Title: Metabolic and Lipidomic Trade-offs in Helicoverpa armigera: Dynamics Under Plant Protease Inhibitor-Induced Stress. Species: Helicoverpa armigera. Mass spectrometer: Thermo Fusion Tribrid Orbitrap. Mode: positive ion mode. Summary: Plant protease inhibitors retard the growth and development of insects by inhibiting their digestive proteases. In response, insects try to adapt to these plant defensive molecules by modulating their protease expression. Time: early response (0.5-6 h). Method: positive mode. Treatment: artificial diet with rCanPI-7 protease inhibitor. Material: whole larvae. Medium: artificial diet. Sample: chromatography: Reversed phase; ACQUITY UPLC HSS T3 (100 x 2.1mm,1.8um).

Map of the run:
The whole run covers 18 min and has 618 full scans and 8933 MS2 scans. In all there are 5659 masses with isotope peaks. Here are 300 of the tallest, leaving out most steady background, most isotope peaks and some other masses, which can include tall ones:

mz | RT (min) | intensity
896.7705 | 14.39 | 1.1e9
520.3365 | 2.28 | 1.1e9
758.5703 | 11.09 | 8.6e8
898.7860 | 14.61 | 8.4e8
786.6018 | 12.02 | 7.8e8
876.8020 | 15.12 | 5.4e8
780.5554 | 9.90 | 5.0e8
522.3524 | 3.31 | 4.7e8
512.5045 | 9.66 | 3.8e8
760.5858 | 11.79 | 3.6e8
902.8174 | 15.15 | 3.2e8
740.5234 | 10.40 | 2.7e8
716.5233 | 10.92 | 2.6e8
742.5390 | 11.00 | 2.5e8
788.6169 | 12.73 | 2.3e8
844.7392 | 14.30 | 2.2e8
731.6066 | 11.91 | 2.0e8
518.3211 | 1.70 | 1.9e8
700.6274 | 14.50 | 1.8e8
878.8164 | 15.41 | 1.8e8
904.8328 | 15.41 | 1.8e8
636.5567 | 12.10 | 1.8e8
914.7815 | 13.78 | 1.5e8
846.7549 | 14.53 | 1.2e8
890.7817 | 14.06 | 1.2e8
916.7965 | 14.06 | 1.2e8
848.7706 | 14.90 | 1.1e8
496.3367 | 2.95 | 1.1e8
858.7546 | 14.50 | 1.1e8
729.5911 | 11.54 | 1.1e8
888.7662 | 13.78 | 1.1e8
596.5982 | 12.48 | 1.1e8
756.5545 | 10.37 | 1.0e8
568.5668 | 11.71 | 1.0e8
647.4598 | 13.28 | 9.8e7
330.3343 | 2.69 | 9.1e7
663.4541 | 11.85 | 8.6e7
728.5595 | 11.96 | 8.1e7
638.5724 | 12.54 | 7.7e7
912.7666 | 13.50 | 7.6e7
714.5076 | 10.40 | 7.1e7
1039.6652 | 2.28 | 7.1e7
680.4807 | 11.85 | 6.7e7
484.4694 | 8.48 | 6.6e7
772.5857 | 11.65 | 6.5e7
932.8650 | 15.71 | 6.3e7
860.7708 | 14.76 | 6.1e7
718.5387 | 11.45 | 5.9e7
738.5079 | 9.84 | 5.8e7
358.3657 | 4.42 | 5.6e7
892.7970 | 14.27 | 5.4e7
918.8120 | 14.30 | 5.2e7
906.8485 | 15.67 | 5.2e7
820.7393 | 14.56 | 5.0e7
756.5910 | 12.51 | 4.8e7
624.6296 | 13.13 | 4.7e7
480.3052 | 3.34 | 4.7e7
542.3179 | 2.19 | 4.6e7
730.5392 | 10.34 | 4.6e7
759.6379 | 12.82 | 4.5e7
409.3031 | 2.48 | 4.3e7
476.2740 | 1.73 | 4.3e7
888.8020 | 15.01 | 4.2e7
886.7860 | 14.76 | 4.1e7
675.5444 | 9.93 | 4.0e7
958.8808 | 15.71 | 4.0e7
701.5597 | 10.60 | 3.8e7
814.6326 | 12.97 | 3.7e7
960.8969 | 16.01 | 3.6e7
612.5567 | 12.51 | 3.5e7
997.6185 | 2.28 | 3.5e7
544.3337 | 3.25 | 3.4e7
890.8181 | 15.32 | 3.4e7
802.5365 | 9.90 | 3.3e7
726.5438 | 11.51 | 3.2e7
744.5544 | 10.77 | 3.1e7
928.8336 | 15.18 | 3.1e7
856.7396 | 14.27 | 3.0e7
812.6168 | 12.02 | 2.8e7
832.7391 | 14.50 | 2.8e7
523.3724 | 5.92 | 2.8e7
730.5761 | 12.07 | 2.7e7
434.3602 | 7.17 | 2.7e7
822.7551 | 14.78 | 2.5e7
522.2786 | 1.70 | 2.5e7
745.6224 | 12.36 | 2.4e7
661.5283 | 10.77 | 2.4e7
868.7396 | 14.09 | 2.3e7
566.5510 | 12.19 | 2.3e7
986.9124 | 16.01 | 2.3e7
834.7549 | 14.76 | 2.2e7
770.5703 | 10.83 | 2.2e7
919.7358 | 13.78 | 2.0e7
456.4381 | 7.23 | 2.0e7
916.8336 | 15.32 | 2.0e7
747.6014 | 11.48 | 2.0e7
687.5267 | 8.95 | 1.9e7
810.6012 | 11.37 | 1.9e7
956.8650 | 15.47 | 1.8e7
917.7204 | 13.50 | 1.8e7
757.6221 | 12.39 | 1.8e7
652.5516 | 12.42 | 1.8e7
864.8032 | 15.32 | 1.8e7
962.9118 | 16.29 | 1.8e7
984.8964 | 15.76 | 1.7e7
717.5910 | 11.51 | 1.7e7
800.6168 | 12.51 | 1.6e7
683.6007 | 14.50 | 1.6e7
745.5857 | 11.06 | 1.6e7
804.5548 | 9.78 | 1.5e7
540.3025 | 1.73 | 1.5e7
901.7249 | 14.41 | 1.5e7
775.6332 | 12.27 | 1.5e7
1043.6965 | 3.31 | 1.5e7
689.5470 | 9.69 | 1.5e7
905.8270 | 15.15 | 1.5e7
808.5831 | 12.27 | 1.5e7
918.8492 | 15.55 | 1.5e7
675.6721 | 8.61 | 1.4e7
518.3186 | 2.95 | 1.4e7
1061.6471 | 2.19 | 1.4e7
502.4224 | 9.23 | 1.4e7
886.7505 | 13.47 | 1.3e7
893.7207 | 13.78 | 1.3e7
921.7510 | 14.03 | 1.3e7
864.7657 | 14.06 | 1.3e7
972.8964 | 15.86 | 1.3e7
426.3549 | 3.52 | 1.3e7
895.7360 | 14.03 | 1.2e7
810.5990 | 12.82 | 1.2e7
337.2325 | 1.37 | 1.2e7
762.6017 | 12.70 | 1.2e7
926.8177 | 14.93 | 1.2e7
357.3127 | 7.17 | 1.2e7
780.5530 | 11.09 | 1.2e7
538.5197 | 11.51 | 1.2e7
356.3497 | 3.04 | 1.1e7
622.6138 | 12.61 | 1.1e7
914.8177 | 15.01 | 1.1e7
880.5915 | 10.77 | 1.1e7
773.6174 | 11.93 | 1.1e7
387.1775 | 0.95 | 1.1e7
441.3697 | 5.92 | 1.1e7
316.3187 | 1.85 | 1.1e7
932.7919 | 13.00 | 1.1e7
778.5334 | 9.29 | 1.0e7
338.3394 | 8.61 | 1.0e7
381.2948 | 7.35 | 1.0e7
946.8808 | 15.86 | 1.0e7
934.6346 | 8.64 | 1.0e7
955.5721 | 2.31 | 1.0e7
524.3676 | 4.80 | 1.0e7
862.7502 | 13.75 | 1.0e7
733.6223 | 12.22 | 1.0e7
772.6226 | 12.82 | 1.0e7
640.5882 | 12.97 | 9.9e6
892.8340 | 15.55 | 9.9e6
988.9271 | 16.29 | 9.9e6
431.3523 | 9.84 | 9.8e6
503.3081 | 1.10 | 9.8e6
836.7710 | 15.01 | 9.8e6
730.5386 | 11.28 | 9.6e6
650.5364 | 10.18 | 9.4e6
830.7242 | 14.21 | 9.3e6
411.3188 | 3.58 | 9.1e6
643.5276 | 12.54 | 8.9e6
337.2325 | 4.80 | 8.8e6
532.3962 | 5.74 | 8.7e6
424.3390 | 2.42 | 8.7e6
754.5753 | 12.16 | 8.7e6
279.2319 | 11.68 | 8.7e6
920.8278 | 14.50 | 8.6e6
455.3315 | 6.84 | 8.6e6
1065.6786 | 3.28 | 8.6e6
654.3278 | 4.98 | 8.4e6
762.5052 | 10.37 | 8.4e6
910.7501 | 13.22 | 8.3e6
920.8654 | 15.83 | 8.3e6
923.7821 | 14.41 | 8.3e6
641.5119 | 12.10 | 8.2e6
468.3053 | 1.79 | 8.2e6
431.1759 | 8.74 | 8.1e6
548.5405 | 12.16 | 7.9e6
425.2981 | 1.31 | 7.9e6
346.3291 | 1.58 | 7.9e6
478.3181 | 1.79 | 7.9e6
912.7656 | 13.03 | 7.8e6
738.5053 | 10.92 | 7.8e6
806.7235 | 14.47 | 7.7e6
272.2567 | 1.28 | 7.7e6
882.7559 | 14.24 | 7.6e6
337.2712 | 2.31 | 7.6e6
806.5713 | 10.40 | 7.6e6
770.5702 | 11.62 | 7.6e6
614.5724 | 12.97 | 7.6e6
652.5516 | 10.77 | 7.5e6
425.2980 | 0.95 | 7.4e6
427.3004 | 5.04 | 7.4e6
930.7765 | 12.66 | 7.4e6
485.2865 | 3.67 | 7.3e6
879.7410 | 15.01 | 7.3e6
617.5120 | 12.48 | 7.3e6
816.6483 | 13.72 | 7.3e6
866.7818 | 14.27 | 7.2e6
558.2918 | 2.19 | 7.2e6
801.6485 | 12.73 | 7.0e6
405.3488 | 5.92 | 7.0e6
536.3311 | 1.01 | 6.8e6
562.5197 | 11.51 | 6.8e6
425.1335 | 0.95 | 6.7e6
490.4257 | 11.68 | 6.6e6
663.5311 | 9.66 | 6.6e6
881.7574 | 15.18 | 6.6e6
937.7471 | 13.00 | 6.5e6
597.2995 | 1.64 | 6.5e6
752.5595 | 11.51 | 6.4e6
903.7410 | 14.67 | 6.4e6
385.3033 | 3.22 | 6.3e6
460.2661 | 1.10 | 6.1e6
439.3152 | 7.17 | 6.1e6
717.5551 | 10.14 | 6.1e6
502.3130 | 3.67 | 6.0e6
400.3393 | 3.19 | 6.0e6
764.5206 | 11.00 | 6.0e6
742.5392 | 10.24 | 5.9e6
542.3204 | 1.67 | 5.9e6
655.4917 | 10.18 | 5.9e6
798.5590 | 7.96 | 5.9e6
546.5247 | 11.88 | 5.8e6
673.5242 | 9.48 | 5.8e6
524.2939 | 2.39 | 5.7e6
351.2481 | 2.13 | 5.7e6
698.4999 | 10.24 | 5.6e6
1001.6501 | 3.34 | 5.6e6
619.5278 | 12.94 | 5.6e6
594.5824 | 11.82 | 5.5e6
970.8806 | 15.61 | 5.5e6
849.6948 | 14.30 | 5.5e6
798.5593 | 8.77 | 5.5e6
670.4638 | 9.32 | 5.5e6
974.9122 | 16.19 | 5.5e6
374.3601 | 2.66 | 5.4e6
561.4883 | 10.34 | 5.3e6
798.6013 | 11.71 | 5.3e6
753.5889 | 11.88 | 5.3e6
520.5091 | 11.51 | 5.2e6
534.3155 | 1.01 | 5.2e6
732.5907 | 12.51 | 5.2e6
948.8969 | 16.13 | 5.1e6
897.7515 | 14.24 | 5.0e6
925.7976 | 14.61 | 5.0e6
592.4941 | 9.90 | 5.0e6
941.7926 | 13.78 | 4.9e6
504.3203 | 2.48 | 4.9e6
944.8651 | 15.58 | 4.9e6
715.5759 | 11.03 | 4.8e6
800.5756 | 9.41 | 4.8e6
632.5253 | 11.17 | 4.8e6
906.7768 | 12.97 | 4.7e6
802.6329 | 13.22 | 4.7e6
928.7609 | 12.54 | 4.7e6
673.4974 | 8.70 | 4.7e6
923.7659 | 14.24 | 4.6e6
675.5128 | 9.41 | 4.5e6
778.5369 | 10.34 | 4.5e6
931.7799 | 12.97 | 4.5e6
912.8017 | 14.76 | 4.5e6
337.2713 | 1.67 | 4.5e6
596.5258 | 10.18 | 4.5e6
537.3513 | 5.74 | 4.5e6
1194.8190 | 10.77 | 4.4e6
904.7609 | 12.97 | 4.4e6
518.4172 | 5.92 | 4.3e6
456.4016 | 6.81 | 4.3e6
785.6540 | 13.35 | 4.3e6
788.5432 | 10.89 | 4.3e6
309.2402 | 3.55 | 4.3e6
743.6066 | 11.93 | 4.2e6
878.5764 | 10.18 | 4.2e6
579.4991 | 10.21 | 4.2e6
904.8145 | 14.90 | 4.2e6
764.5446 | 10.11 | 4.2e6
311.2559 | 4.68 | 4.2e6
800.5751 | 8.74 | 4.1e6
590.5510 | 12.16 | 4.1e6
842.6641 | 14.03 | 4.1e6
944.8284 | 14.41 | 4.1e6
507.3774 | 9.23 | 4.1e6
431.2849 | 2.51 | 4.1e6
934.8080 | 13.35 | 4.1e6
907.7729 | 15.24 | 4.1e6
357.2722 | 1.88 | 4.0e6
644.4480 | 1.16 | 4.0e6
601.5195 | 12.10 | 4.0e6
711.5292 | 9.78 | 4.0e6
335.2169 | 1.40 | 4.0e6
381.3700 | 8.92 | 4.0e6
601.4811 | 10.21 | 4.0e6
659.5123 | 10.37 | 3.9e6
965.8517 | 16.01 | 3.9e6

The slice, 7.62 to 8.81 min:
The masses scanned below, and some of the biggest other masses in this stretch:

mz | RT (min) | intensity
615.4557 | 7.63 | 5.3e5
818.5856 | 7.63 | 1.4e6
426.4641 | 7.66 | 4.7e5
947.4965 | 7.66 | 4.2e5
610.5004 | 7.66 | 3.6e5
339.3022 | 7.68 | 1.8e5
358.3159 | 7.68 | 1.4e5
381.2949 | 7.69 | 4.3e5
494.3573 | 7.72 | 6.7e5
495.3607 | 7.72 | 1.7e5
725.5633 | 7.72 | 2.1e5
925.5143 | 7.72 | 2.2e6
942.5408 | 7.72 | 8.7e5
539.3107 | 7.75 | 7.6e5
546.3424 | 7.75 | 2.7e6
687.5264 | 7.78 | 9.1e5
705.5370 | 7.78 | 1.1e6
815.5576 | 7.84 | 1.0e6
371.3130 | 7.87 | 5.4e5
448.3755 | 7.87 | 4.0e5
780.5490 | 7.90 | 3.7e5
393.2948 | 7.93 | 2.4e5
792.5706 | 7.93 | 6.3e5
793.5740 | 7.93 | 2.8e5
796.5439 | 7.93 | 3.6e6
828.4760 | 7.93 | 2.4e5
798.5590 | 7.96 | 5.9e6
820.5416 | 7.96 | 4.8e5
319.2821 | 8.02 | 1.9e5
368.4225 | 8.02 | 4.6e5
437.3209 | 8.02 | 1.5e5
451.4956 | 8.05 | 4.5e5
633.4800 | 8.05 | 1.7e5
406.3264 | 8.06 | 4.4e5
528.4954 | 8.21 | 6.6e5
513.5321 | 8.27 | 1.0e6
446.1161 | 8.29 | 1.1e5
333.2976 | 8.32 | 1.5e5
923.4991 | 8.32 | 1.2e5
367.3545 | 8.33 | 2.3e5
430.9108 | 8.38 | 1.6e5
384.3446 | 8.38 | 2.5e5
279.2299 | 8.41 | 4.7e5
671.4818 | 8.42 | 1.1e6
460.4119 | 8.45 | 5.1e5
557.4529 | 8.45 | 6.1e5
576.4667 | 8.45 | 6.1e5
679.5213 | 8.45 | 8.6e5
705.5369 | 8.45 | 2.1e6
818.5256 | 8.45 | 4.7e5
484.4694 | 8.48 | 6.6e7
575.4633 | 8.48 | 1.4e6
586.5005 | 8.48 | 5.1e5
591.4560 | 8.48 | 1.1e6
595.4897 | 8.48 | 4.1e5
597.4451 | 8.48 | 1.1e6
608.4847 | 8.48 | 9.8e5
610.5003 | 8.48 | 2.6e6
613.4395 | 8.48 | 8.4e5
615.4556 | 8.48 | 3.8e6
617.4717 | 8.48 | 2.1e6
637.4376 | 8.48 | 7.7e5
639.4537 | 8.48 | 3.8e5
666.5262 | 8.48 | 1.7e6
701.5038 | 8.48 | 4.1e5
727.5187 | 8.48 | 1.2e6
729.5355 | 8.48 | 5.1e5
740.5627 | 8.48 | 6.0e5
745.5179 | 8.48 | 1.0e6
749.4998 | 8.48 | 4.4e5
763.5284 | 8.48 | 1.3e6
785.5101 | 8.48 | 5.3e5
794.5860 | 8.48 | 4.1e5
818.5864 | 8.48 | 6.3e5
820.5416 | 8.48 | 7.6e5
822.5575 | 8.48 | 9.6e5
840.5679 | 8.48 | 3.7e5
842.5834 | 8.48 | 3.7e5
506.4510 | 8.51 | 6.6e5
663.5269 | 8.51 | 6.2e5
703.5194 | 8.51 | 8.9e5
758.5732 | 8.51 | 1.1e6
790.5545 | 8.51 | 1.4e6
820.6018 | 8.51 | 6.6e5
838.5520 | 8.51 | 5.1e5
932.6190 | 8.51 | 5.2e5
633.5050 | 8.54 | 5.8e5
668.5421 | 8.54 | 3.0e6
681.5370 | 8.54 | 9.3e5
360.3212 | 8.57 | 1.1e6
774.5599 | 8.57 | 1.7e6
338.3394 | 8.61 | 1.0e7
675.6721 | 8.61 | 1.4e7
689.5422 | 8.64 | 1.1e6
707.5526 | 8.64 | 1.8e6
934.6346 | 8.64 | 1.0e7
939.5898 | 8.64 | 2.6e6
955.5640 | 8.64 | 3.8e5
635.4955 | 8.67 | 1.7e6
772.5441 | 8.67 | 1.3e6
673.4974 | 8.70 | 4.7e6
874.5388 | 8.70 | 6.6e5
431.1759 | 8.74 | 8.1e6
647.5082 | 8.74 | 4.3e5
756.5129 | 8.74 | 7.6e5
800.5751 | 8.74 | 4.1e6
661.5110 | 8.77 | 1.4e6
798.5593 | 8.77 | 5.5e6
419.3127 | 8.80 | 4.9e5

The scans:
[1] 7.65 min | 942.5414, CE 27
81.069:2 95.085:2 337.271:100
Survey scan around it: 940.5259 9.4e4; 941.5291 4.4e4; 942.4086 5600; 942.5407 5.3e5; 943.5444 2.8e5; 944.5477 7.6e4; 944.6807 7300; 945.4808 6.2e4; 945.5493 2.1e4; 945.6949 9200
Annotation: Ion formula probably C45H86NO15P2+. Another ion of the same compound would help confirm this.
Peak assignments:
337.271: C21H37O3+

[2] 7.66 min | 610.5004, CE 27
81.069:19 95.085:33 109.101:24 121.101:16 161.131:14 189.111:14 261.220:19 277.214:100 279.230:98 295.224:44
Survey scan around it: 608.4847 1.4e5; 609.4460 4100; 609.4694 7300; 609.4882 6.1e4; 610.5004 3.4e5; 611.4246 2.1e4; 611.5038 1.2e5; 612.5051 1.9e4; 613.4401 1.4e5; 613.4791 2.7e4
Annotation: Likely formula C36H64O6 ([M+NH4]+, ion C36H68NO6+).
Peak assignments:
295.224: C18H31O3+
279.230: C18H31O2+
277.214: C18H29O2+
261.220: C18H29O+
189.111: C9H17O4+
161.131: C12H17+
121.101: C9H13+
109.101: C8H13+
95.085: C7H11+
81.069: C6H9+

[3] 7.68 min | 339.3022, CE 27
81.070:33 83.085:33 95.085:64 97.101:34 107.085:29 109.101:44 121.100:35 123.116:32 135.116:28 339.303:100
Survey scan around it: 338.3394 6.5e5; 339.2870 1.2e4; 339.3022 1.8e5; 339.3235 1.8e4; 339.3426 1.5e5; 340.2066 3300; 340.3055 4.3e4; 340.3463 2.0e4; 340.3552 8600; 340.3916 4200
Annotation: Ion formula probably C25H39+. The spectrum may be mixed.
Candidates for C25H42O2 [M+H-2H2O]+, with the chance of each:
CC(=CCCC(C)C1CCC2(C)CC3(O)C(C)CCC3C(C)=CCC12)CO: 0.11
CC(=CCCC(C)C1(O)CCC(C)=CCC=C(C)CCC=C(C)CC1)CO: 0.04
not listed: 0.85
Peak assignments:
339.303: precursor
135.116: C10H15+
123.116: C9H15+
121.100: C9H13+
109.101: C8H13+
107.085: C8H11+
97.101: C7H13+
95.085: C7H11+
83.085: C6H11+
81.070: C6H9+

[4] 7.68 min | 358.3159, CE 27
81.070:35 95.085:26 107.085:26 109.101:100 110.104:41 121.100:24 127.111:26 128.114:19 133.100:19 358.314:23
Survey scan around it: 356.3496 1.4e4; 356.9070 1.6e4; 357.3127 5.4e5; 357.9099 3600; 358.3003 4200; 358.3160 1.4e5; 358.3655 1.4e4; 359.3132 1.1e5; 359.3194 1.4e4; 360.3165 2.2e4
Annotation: Ion formula probably C25H41O+. What was isolated is the M+1 isotope of that ion.

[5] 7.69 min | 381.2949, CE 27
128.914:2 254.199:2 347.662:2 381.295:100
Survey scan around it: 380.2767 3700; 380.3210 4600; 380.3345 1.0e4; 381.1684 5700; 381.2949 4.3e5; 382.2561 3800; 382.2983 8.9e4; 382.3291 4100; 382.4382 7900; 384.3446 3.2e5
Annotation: Ion formula probably C21H42NaO4+. Another ion of the same compound would help confirm this.

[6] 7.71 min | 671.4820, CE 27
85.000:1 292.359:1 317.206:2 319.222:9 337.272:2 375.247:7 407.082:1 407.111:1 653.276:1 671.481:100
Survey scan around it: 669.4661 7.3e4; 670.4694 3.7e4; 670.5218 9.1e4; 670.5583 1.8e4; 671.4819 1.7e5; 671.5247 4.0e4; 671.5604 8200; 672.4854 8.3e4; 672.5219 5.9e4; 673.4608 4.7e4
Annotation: Ion formula probably C39H68NaO7+.
Peak assignments:
671.481: precursor
375.247: C21H36NaO4+
319.222: C18H32NaO3+
317.206: C18H30NaO3+

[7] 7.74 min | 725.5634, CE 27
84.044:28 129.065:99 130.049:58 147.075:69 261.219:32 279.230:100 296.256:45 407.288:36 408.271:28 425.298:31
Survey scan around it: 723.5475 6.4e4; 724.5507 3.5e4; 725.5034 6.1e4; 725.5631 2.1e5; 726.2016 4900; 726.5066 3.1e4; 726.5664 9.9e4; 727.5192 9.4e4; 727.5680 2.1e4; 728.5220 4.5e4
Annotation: By mass alone: 130.049 C5H8NO3+, 84.044 C4H6NO+. Possible markers: 84.044 (glutamate or glutamine fragment). Formula candidates: C41H77N2O8+ 0.08. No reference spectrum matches.

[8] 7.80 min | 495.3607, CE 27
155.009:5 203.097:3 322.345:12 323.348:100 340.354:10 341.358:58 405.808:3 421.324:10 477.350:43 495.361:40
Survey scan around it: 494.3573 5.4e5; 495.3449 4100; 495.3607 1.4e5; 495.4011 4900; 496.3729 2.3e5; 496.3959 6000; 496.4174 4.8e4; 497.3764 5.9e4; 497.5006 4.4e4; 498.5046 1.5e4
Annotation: Ion formula probably C25H53NO6P+. What was isolated is the M+1 isotope of that ion.

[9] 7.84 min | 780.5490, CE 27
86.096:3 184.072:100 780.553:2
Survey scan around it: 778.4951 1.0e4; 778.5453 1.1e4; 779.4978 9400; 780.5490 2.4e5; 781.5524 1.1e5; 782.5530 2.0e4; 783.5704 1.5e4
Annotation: Likely the lipid PC 36:5 (C44H78NO8P, [M+H]+). A better scan would help confirm this.
Peak assignments:
780.553: precursor
184.072: C5H15NO4P+

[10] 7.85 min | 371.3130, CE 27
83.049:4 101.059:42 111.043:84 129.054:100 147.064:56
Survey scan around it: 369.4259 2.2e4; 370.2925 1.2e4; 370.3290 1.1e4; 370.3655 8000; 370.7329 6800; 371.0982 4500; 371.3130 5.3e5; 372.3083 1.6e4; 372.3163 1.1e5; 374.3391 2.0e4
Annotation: Neutral formula C22H42O4 ([M+H]+); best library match Di(2-ethylhexyl) adipate, SMILES CCCCC(CC)COC(=O)CCCCC(=O)OCC(CC)CCCC. Class: Fatty Acyls.
Peak assignments:
147.064: C6H11O4+
129.054: C6H9O3+
111.043: C6H7O2+
101.059: C5H9O2+
83.049: C5H7O+

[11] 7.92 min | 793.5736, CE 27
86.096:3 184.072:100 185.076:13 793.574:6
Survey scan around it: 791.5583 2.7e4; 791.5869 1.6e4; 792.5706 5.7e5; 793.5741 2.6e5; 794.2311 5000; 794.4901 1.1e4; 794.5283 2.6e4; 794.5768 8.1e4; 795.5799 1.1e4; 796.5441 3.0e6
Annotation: A weak lead: PC 34:1;O2, C42H82NO10P, [M+H]+. What was isolated is the M+1 isotope of that ion.

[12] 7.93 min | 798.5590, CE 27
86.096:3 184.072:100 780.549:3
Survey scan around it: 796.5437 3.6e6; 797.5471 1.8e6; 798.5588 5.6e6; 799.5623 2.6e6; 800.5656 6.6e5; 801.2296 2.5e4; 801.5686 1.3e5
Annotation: Lipid PC 36:4;O (C44H80NO9P, [M+H]+); chains and positions are not fixed.
Peak assignments:
184.072: C5H15NO4P+

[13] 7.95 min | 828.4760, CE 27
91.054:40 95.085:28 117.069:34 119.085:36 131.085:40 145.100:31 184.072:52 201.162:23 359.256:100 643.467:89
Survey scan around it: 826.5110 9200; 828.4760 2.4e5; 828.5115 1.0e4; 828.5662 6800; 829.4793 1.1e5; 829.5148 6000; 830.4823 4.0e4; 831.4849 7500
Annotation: Likely the lipid PS 40:10 (C46H70NO10P, [M+H]+).
Peak assignments:
359.256: C23H35O3+
201.162: C15H21+
184.072: C5H15NO4P+
145.100: C11H13+
131.085: C10H11+
119.085: C9H11+
117.069: C9H9+
95.085: C7H11+
91.054: C7H7+

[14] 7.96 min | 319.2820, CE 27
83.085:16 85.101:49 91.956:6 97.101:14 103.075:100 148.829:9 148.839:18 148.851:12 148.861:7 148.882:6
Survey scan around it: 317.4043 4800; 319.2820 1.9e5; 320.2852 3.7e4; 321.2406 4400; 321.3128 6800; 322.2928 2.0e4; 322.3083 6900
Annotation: Ion formula probably C18H39O4+.
Peak assignments:
103.075: C5H11O2+
97.101: C7H13+
85.101: C6H13+
83.085: C6H11+

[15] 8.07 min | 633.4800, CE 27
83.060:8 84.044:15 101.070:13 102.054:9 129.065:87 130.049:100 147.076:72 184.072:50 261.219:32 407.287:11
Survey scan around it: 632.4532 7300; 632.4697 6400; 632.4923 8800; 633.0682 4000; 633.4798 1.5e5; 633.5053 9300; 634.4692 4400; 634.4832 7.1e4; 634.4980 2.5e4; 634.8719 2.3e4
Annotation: By mass alone: 130.049 C5H8NO3+, 102.054 C4H8NO2+, 101.070 C4H9N2O+, 84.044 C4H6NO+, 83.060 C4H7N2+. No confident formula. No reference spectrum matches.

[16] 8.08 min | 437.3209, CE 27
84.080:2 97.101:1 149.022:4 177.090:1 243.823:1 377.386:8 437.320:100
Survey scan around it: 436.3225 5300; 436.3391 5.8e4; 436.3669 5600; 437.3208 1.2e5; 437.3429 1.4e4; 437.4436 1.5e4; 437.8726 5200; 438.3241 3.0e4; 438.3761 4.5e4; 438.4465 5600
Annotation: By mass alone: 97.101 C7H13+, 84.080 C5H10N+. Possible markers: 84.080 (lysine or pipecolate immonium). No confident formula. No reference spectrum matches.

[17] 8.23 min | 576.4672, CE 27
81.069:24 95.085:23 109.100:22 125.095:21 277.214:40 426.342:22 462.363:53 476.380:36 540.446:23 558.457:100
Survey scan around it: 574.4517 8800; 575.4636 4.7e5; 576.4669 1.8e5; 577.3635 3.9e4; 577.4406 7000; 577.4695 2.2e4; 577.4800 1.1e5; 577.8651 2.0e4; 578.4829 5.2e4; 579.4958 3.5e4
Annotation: Ion formula probably C36H63O5+. What was isolated is the M+1 isotope of that ion.

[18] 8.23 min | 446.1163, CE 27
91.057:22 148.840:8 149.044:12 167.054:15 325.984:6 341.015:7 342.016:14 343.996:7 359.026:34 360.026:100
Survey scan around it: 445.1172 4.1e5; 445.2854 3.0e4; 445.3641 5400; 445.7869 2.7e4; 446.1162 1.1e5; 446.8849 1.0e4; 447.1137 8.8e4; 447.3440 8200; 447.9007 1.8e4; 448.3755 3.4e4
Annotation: No confident formula. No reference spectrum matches. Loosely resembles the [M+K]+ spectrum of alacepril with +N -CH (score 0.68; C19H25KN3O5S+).

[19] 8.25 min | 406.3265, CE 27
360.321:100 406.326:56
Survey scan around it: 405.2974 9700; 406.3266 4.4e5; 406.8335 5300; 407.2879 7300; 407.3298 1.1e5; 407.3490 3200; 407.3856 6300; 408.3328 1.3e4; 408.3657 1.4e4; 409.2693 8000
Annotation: Ion formula probably C23H45NNaO3+. A better scan would help confirm this.
Candidates for C23H45NO3 [M+Na]+, with the chance of each:
Serinolamide A, CCCCCCCCCCCCCC=CCCC(=O)N(C)C(CO)COC: 0.11
11-(dodecanoylamino)undecanoic acid, CCCCCCCCCCCC(=O)NCCCCCCCCCCC(=O)O: 0.03
not listed: 0.86
Peak assignments:
406.326: precursor
360.321: C22H43NNaO+ loss of CH2O2

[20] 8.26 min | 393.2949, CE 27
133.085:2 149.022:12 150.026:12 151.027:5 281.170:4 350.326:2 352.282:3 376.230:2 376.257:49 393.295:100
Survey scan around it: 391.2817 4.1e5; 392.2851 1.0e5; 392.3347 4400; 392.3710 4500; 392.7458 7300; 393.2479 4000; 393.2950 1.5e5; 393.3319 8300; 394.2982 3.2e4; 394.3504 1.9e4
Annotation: This mass peaks at the same time as that of scan 10, and the two masses fit one molecule, C22H42O4, as [M+H]+ there and [M+Na]+ here. The ion is then C22H42NaO4+.

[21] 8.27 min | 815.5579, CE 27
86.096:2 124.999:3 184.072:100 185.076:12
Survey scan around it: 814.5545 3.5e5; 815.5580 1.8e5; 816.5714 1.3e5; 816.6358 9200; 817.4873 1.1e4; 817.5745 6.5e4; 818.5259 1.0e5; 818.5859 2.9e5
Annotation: Ion formula probably C44H81NO10P+. What was isolated is the M+1 isotope of that ion.

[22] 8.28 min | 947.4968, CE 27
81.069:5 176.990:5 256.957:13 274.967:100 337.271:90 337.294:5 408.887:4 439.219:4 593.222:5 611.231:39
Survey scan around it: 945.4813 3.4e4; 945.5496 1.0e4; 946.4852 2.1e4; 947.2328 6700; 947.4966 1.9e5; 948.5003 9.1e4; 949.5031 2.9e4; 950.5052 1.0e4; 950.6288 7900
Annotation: This mass peaks at the same time as that of scan 1, and together they fit one molecule, C45H82O15P2, as [M+NH4]+ there and [M+Na]+ here. Tentatively CCCCCC=CCC=CCCCCCCCC(=O)OCC(O)COP(=O)(O)OCC(O)COP(=O)(O)OCC(O)COC(=O)CCCCCCCC=CCC=CCCCCC or a related isomer (C45H82O15P2, [M+Na]+).
Peak assignments:
256.957: C3H8NaO8P2+
176.990: C3H7NaO5P+
81.069: C6H9+

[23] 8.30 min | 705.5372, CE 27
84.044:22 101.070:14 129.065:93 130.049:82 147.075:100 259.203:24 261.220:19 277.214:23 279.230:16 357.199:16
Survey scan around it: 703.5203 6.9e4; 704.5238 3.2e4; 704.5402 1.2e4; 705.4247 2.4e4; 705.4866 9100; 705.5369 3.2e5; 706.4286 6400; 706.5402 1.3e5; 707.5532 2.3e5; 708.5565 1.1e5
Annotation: Ion formula probably C41H73N2O7+. Another ion of the same compound would help confirm this.
Peak assignments:
357.199: C17H29N2O6+
279.230: C18H31O2+
277.214: C18H29O2+
261.220: C18H29O+
259.203: C18H27O+
147.075: C5H11N2O3+
130.049: C5H8NO3+
129.065: C5H9N2O2+
101.070: C4H9N2O+
84.044: C4H6NO+

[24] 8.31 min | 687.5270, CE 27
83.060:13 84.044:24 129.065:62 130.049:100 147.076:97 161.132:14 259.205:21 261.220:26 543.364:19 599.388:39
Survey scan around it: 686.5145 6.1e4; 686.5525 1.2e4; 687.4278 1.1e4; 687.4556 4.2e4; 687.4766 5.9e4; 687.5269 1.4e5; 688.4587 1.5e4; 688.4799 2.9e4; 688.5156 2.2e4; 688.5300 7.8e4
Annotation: Tentatively CCCCCC=CCC=CCCCCCCCC(=O)OC(C)CCCC=CCC=CCCCCCCCC(=O)NC(CCC(N)=O)C(=O)O or a related isomer (C41H70N2O6, [M+H]+).
Candidates for C41H70N2O6 [M+H]+, with the chance of each:
CCCCCC=CCC=CCCCCCCCC(=O)OC(C)CCCC=CCC=CCCCCCCCC(=O)NC(CCC(N)=O)C(=O)O: 0.39
CCCCCC=CCC=CCCCCCCCC(=O)OC(C=CCC=CCCCCC)CCCCCCC(=O)NC(CCC(N)=O)C(=O)O (in silico): 0.06
CCC=CCC=CCC=CCCCCCCCC(=O)OC(CC=CCCCCCCCC(=O)NC(CCC(N)=O)C(=O)O)CCCCCC (in silico): 0.04
not listed: 0.51
Peak assignments:
543.364: C33H51O6+ loss of C8H20N2
261.220: C18H29O+
259.205: C18H27O+
161.132: C12H17+
147.076: C5H11N2O3+
130.049: C5H8NO3+
129.065: C5H9N2O2+
84.044: C4H6NO+
83.060: C4H7N2+

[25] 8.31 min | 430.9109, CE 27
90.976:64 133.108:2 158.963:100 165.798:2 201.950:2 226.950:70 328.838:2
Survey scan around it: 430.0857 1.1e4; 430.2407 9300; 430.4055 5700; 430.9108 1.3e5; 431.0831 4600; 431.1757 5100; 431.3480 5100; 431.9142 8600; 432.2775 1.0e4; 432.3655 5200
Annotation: Likely salt cluster ion.

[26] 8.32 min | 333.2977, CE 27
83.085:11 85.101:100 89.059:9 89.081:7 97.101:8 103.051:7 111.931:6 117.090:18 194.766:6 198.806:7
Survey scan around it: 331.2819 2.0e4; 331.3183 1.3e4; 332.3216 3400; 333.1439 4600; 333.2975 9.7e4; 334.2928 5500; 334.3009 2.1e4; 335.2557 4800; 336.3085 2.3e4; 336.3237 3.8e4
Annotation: Likely formula C19H40O4 ([M+H]+, ion C19H41O4+).
Candidates for C19H40O4 [M+H]+, with the chance of each:
1-[1-(1-decoxypropan-2-yloxy)propan-2-yloxy]propan-2-ol, CCCCCCCCCCOCC(C)OCC(C)OCC(C)O: 0.26
2-[2-(2-tridecoxyethoxy)ethoxy]ethanol, CCCCCCCCCCCCCOCCOCCOCCO: 0.11
CC(CO)OCC(C)OCC(C)OC(C)(C)C(C)CC(C)(C)C: 0.03
not listed: 0.60
Peak assignments:
117.090: C6H13O2+
97.101: C7H13+
85.101: C6H13+
83.085: C6H11+

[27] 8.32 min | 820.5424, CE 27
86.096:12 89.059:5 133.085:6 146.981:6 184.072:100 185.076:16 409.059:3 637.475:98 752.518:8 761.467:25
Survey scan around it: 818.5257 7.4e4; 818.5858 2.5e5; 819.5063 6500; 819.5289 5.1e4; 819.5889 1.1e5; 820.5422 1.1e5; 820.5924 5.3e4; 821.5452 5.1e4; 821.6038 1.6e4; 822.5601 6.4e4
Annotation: This mass peaks at the same time as that of scan 12, and the two masses fit one molecule, C44H80NO9P, as [M+H]+ there and [M+Na]+ here. From this scan alone: A weak lead: PC 38:7;O, C46H78NO9P, [M+H]+. A better scan would help confirm this.
Peak assignments:
761.467: C43H70O9P+ loss of C3H9N
752.518: C42H75NO8P+ loss of C4H4O
184.072: C5H15NO4P+
86.096: C5H12N+

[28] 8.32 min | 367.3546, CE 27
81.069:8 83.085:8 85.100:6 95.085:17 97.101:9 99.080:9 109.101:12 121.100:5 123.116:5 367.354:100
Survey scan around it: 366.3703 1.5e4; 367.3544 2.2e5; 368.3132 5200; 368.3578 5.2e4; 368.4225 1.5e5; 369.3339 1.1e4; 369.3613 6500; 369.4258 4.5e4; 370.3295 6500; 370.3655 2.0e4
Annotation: Likely formula C24H46O2 ([M+H]+, ion C24H47O2+).
Peak assignments:
367.354: precursor
123.116: C9H15+
121.100: C9H13+
109.101: C8H13+
99.080: C6H11O+
97.101: C7H13+
95.085: C7H11+
85.100: C6H13+
83.085: C6H11+
81.069: C6H9+

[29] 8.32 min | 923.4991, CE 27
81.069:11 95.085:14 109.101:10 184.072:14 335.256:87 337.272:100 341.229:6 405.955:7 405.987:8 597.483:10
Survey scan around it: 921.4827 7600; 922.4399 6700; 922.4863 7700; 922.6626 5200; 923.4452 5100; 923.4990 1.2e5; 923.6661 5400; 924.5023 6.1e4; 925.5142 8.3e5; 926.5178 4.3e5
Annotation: Likely formula C45H80O15P2 ([M+H]+, ion C45H81O15P2+). Likely class: Glycerophospholipids.
Peak assignments:
341.229: C19H33O5+
337.272: C21H37O3+
335.256: C21H35O3+
109.101: C8H13+
95.085: C7H11+
81.069: C6H9+

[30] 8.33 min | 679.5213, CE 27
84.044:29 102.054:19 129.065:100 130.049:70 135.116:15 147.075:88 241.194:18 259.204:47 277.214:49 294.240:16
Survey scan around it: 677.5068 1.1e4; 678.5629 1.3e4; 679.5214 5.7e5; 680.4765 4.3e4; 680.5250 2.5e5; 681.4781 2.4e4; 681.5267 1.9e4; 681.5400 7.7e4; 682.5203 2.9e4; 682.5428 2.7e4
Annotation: By mass alone: 135.116 C10H15+, 130.049 C5H8NO3+, 102.054 C4H8NO2+, 84.044 C4H6NO+. Possible markers: 84.044 (glutamate or glutamine fragment). No confident formula. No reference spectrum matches.

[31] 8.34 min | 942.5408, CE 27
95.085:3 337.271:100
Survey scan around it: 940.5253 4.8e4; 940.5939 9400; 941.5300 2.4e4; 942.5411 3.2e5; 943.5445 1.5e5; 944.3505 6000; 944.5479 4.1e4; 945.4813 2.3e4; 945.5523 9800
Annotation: Elutes with scan 22, and together they fit one molecule, C45H82O15P2, as [M+Na]+ there and [M+NH4]+ here. The ion is then C45H86NO15P2+.
Peak assignments:
337.271: C21H37O3+

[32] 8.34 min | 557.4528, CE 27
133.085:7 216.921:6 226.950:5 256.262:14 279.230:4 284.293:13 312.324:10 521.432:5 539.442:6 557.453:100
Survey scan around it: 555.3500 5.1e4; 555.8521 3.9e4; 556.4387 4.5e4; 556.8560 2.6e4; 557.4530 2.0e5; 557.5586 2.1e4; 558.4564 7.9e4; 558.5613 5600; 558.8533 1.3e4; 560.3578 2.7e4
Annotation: Ion formula probably C36H61O4+. A better scan would help confirm this.

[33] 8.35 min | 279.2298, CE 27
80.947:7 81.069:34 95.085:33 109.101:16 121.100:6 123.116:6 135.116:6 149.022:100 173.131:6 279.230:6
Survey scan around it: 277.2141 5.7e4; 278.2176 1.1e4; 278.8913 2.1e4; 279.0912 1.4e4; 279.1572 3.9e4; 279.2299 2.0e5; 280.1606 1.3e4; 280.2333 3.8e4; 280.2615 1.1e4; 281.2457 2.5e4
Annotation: Composition C18H31O2+; not identified further. Some main peaks are unassigned, so the spectrum may be mixed.

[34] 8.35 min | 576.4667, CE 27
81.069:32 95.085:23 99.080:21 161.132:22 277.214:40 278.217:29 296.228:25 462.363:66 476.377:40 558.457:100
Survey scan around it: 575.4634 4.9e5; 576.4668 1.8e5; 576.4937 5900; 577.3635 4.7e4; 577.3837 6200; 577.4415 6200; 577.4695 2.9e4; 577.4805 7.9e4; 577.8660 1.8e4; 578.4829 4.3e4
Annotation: Ion formula probably C36H63O5+. What was isolated is the M+1 isotope of that ion.

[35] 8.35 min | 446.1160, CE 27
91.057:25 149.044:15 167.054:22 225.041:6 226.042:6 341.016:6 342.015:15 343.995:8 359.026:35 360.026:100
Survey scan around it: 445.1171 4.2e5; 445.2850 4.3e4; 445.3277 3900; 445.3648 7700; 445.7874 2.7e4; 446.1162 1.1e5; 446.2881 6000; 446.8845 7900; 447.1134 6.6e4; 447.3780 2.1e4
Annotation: No confident formula. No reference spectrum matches. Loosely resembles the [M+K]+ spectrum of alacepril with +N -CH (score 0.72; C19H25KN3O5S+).

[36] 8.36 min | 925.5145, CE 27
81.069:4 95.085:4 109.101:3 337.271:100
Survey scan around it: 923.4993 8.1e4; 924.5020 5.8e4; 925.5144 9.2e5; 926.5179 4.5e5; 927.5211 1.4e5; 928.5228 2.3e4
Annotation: Appears at about the same time as scan 22, and the two masses fit one molecule, C45H82O15P2, as [M+Na]+ there and [M+H]+ here. Likely DLCL 36:4, CCCCCC=CC=CCCCCCCCCC(=O)OCC(O)COP(=O)(O)OCC(O)COP(=O)(O)OCC(O)COC(=O)CCCCCCCCC=CC=CCCCCC or a close isomer (C45H82O15P2, [M+H]+). Likely class: Glycerophospholipids.
Candidates for C45H82O15P2 [M+H]+, with the chance of each:
DLCL 36:4, CCCCCC=CC=CCCCCCCCCC(=O)OCC(O)COP(=O)(O)OCC(O)COP(=O)(O)OCC(O)COC(=O)CCCCCCCCC=CC=CCCCCC: 0.40
not listed: 0.60
Peak assignments:
337.271: C21H37O3+

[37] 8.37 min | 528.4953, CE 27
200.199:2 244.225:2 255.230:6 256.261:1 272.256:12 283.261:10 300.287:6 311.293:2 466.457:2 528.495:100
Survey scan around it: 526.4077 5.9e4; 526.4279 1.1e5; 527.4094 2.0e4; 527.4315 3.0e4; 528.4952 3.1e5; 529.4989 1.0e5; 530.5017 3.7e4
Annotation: Ion formula probably C32H66NO4+.
Candidates for C32H65NO4 [M+H]+, with the chance of each:
CCCCCCCCCCCCCCCC(=O)OCCN(CCCCCCCCCC)CCOCCO (in silico): 0.10
not listed: 0.90
Peak assignments:
528.495: precursor
466.457: C30H60NO2+ loss of C2H6O2
311.293: C20H39O2+
300.287: C18H38NO2+
283.261: C18H35O2+
272.256: C16H34NO2+
256.261: C16H34NO+
255.230: C16H31O2+
244.225: C14H30NO2+
200.199: C12H26NO+

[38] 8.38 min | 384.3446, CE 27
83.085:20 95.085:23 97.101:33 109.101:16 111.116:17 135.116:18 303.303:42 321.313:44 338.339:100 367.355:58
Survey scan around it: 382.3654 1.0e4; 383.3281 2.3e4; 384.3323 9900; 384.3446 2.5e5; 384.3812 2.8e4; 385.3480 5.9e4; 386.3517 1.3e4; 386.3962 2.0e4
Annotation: Likely formula C23H45NO3 ([M+H]+, ion C23H46NO3+). A better scan would help confirm this.
Peak assignments:
338.339: C22H44NO+ loss of CH2O2
321.313: C22H41O+ loss of CH5NO2
303.303: C22H39+
135.116: C10H15+
111.116: C8H15+
109.101: C8H13+
97.101: C7H13+
95.085: C7H11+
83.085: C6H11+

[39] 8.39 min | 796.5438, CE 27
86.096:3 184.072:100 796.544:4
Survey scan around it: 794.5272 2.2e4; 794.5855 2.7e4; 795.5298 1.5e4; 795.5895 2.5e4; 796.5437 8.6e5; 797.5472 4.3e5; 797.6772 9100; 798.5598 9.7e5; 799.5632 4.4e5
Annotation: Ion formula probably C42H80NNaO9P+. Likely class: Glycerophospholipids. Another ion of the same compound would help confirm this.

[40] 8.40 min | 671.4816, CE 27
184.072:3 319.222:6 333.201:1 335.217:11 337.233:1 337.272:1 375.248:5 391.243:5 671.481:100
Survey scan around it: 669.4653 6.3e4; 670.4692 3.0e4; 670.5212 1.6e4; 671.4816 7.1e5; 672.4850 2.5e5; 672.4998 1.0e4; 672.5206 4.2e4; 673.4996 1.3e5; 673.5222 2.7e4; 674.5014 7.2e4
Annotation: Ion formula probably C39H68NaO7+.
Peak assignments:
671.481: precursor
319.222: C18H32NaO3+

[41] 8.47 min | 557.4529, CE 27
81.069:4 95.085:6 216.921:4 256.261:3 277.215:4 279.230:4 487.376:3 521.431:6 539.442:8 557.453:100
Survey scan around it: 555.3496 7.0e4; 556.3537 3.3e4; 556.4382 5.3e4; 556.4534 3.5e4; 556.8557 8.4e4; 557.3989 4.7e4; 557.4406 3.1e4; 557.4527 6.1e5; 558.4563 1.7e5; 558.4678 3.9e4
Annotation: Possibly a dimer of the ion at 279.230. Precursor loses H2O to 539.442, 2 H2O to 521.431. By mass alone: 95.085 C7H11+, 81.069 C6H9+. No confident formula. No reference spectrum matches.

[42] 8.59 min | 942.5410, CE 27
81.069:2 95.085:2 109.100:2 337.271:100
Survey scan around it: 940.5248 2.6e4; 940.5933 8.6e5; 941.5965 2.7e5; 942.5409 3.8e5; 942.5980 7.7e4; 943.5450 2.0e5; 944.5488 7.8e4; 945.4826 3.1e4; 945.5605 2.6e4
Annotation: This mass peaks at the same time as that of scan 36, and together they fit one molecule, C45H82O15P2, as [M+H]+ there and [M+NH4]+ here. So this ion is probably C45H86NO15P2+.
Peak assignments:
337.271: C21H37O3+

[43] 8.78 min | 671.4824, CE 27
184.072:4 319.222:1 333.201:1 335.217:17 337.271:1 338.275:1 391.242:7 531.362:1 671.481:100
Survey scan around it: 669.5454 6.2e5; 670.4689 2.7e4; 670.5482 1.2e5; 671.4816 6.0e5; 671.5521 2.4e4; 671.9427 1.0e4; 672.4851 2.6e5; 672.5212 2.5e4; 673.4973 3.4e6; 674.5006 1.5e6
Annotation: Ion formula probably C39H68NaO7+.
Peak assignments:
671.481: precursor
391.242: C21H36NaO5+
335.217: C18H32NaO4+
319.222: C18H32NaO3+

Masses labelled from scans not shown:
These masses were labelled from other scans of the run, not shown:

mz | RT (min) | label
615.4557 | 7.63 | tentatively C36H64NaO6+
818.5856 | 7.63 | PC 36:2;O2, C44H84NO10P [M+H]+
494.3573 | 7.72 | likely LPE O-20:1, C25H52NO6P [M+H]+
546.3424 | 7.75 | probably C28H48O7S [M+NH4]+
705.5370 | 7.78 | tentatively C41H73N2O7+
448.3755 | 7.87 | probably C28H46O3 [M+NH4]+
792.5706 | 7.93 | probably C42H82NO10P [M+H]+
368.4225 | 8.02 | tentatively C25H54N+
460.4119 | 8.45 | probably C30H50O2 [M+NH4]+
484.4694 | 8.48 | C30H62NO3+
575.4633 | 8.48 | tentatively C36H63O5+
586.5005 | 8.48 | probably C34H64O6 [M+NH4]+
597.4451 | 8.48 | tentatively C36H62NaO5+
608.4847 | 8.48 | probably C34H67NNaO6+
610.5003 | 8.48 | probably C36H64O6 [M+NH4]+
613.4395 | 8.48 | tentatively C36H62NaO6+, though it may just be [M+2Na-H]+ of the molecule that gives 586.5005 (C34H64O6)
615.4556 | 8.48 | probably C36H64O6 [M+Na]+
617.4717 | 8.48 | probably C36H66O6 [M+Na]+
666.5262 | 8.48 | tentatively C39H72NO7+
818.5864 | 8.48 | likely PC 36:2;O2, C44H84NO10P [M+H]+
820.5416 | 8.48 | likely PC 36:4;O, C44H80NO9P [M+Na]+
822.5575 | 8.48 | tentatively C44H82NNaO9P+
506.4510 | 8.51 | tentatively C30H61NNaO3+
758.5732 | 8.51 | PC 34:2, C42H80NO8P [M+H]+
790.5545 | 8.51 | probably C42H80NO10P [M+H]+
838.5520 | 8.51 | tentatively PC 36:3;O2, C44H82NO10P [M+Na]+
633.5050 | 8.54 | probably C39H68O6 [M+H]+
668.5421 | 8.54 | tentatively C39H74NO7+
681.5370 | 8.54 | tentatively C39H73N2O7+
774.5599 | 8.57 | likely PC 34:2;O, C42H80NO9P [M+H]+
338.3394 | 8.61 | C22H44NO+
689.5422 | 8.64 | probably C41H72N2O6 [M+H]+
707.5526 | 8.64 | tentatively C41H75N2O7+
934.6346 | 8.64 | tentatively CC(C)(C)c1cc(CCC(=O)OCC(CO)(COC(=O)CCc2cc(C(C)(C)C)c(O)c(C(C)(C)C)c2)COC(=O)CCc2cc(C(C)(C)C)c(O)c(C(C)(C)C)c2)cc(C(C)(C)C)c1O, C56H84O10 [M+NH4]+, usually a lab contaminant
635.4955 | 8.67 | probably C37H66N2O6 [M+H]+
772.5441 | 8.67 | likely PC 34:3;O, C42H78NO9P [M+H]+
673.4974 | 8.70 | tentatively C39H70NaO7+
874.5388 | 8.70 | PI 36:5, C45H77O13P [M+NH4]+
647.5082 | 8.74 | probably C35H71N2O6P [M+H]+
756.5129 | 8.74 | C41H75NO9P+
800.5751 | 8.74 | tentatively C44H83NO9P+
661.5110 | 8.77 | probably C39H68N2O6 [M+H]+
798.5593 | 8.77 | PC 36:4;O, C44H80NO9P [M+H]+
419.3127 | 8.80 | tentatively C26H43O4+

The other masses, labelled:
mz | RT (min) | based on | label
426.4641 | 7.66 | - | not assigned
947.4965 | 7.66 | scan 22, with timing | tentatively CCCCCC=CCC=CCCCCCCCC(=O)OCC(O)COP(=O)(O)OCC(O)COP(=O)(O)OCC(O)COC(=O)CCCCCCCC=CCC=CCCCCC or an isomer, C45H82O15P2 [M+Na]+, though it may just be [M+Na]+ of the molecule that gives 925.5143 (likely DLCL 36:4 or an isomer)
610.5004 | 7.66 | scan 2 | probably C36H64O6 [M+NH4]+
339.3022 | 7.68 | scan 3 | tentatively C25H39+ (the spectrum may be mixed)
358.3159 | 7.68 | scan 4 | perhaps an isotope peak of C25H41O+
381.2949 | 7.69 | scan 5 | tentatively C21H42NaO4+
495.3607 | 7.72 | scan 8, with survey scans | probably an isotope peak of 494.3573
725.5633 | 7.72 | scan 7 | not assigned
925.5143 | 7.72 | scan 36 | likely DLCL 36:4 or an isomer, C45H82O15P2 [M+H]+
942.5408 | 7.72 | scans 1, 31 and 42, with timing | probably [M+NH4]+ of the molecule that gives 925.5143 (likely DLCL 36:4 or an isomer)
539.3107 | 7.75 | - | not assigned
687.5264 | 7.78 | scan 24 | tentatively CCCCCC=CCC=CCCCCCCCC(=O)OC(C)CCCC=CCC=CCCCCCCCC(=O)NC(CCC(N)=O)C(=O)O or an isomer, C41H70N2O6 [M+H]+
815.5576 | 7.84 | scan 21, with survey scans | probably an isotope peak of 814.5541
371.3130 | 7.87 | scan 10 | putatively Di(2-ethylhexyl) adipate, C22H42O4 [M+H]+, usually a lab contaminant
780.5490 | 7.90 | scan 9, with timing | likely PC 36:5, C44H78NO8P [M+H]+, though it may just be [M+H-H2O]+ of the molecule that gives 798.5590 (PC 36:4;O)
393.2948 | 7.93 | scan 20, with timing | probably [M+Na]+ of the molecule that gives 371.3130 (putatively Di(2-ethylhexyl) adipate), usually a lab contaminant
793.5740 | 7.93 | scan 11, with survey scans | probably an isotope peak of 792.5706
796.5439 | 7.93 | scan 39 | tentatively C42H80NNaO9P+
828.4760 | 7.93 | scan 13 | likely PS 40:10, C46H70NO10P [M+H]+
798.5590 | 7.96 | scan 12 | PC 36:4;O, C44H80NO9P [M+H]+
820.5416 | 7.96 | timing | probably [M+Na]+ of the molecule that gives 798.5590 (PC 36:4;O)
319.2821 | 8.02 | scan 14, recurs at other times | tentatively C18H39O4+ (perhaps background, or a peak's tail)
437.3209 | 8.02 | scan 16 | not assigned
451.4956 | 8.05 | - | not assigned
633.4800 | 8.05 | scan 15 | not assigned
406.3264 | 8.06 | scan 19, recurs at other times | tentatively C23H45NNaO3+ (perhaps background, or a peak's tail)
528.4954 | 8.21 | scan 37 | tentatively C32H66NO4+
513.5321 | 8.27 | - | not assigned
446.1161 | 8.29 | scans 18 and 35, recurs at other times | not assigned (perhaps background, or a peak's tail)
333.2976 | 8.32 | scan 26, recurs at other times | probably C19H40O4 [M+H]+ (perhaps background, or a peak's tail)
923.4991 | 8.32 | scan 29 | probably C45H80O15P2 [M+H]+
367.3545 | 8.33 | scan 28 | probably C24H46O2 [M+H]+
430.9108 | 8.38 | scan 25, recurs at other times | probably a salt cluster ion (perhaps background, or a peak's tail)
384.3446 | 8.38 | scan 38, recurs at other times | probably C23H45NO3 [M+H]+ (perhaps background, or a peak's tail)
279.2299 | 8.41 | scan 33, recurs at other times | probably C18H31O2+ (the spectrum may be mixed) (perhaps background, or a peak's tail)
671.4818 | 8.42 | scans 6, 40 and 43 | tentatively C39H68NaO7+
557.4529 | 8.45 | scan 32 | tentatively C36H61O4+
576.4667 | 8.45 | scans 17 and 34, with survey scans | probably an isotope peak of 575.4633
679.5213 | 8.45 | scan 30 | not assigned
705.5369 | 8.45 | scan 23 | tentatively C41H73N2O7+, which with 727.5187 and 749.4998 fits [M+H]+ of C41H72N2O7
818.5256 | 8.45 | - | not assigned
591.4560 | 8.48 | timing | probably [M+Na]+ of the molecule that gives 586.5005 (C34H64O6)
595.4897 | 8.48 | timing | probably [M+H]+ of the molecule that gives 617.4717 (C36H66O6)
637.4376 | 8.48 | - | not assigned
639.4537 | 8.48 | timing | probably [M+2Na-H]+ of the molecule that gives 617.4717 (C36H66O6)
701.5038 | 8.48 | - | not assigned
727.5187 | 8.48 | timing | probably [M+Na]+ of the molecule that gives 705.5369 (tentatively C41H72N2O7)
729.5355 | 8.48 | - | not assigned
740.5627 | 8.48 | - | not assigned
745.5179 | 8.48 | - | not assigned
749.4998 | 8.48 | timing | probably [M+2Na-H]+ of the molecule that gives 705.5369 (tentatively C41H72N2O7)
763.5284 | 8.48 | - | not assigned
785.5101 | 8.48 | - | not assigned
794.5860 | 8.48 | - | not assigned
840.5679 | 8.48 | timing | probably [M+Na]+ of the molecule that gives 818.5864 (likely PC 36:2;O2)
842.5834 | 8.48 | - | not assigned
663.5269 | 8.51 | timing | probably [M+H-H2O]+ of the molecule that gives 681.5370 (tentatively C39H72N2O7)
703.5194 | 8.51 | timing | probably [M+Na]+ of the molecule that gives 681.5370 (tentatively C39H72N2O7)
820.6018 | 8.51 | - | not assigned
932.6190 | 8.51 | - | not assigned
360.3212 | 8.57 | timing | probably [M+Na]+ of the molecule that gives 338.3394 (C22H43NO)
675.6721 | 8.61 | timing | probably [2M+H]+ of the molecule that gives 338.3394 (C22H43NO)
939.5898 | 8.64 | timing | probably [M+Na]+ of the molecule that gives 934.6346 (C56H84O10), usually a lab contaminant
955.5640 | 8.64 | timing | probably [M+K]+ of the molecule that gives 934.6346 (C56H84O10), usually a lab contaminant
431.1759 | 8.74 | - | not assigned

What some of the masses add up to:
- At 7.72 min, 2 masses probably come from one molecule, likely DLCL 36:4 or an isomer (C45H82O15P2): 925.5143 [M+H]+ and 942.5408 [M+NH4]+.
- At 7.87 min, 2 masses probably come from one molecule, putatively Di(2-ethylhexyl) adipate (C22H42O4), usually a lab contaminant: 371.3130 [M+H]+ and 393.2948 [M+Na]+.
- At 7.96 min, 2 masses probably come from one molecule, PC 36:4;O (C44H80NO9P): 798.5590 [M+H]+ and 820.5416 [M+Na]+.
- At 8.45 min, 3 masses probably come from one molecule, C41H72N2O7: 705.5369 [M+H]+, 727.5187 [M+Na]+ and 749.4998 [M+2Na-H]+.
- At 8.48 min, 2 masses probably come from one molecule, likely PC 36:2;O2 (C44H84NO10P): 818.5864 [M+H]+ and 840.5679 [M+Na]+.
- At 8.48 min, 3 masses probably come from one molecule, C36H66O6: 617.4717 [M+Na]+, 595.4897 [M+H]+ and 639.4537 [M+2Na-H]+.
- At 8.48 min, 2 masses probably come from one molecule, C34H64O6: 586.5005 [M+NH4]+ and 591.4560 [M+Na]+.
- At 8.54 min, 3 masses probably come from one molecule, C39H72N2O7: 681.5370 [M+H]+, 703.5194 [M+Na]+ and 663.5269 [M+H-H2O]+.
- At 8.61 min, 3 masses probably come from one molecule, C22H43NO: 338.3394 [M+H]+, 360.3212 [M+Na]+ and 675.6721 [2M+H]+.
- At 8.64 min, 3 masses probably come from one molecule, tentatively CC(C)(C)c1cc(CCC(=O)OCC(CO)(COC(=O)CCc2cc(C(C)(C)C)c(O)c(C(C)(C)C)c2)COC(=O)CCc2cc(C(C)(C)C)c(O)c(C(C)(C)C)c2)cc(C(C)(C)C)c1O (C56H84O10), usually a lab contaminant: 934.6346 [M+NH4]+, 939.5898 [M+Na]+ and 955.5640 [M+K]+.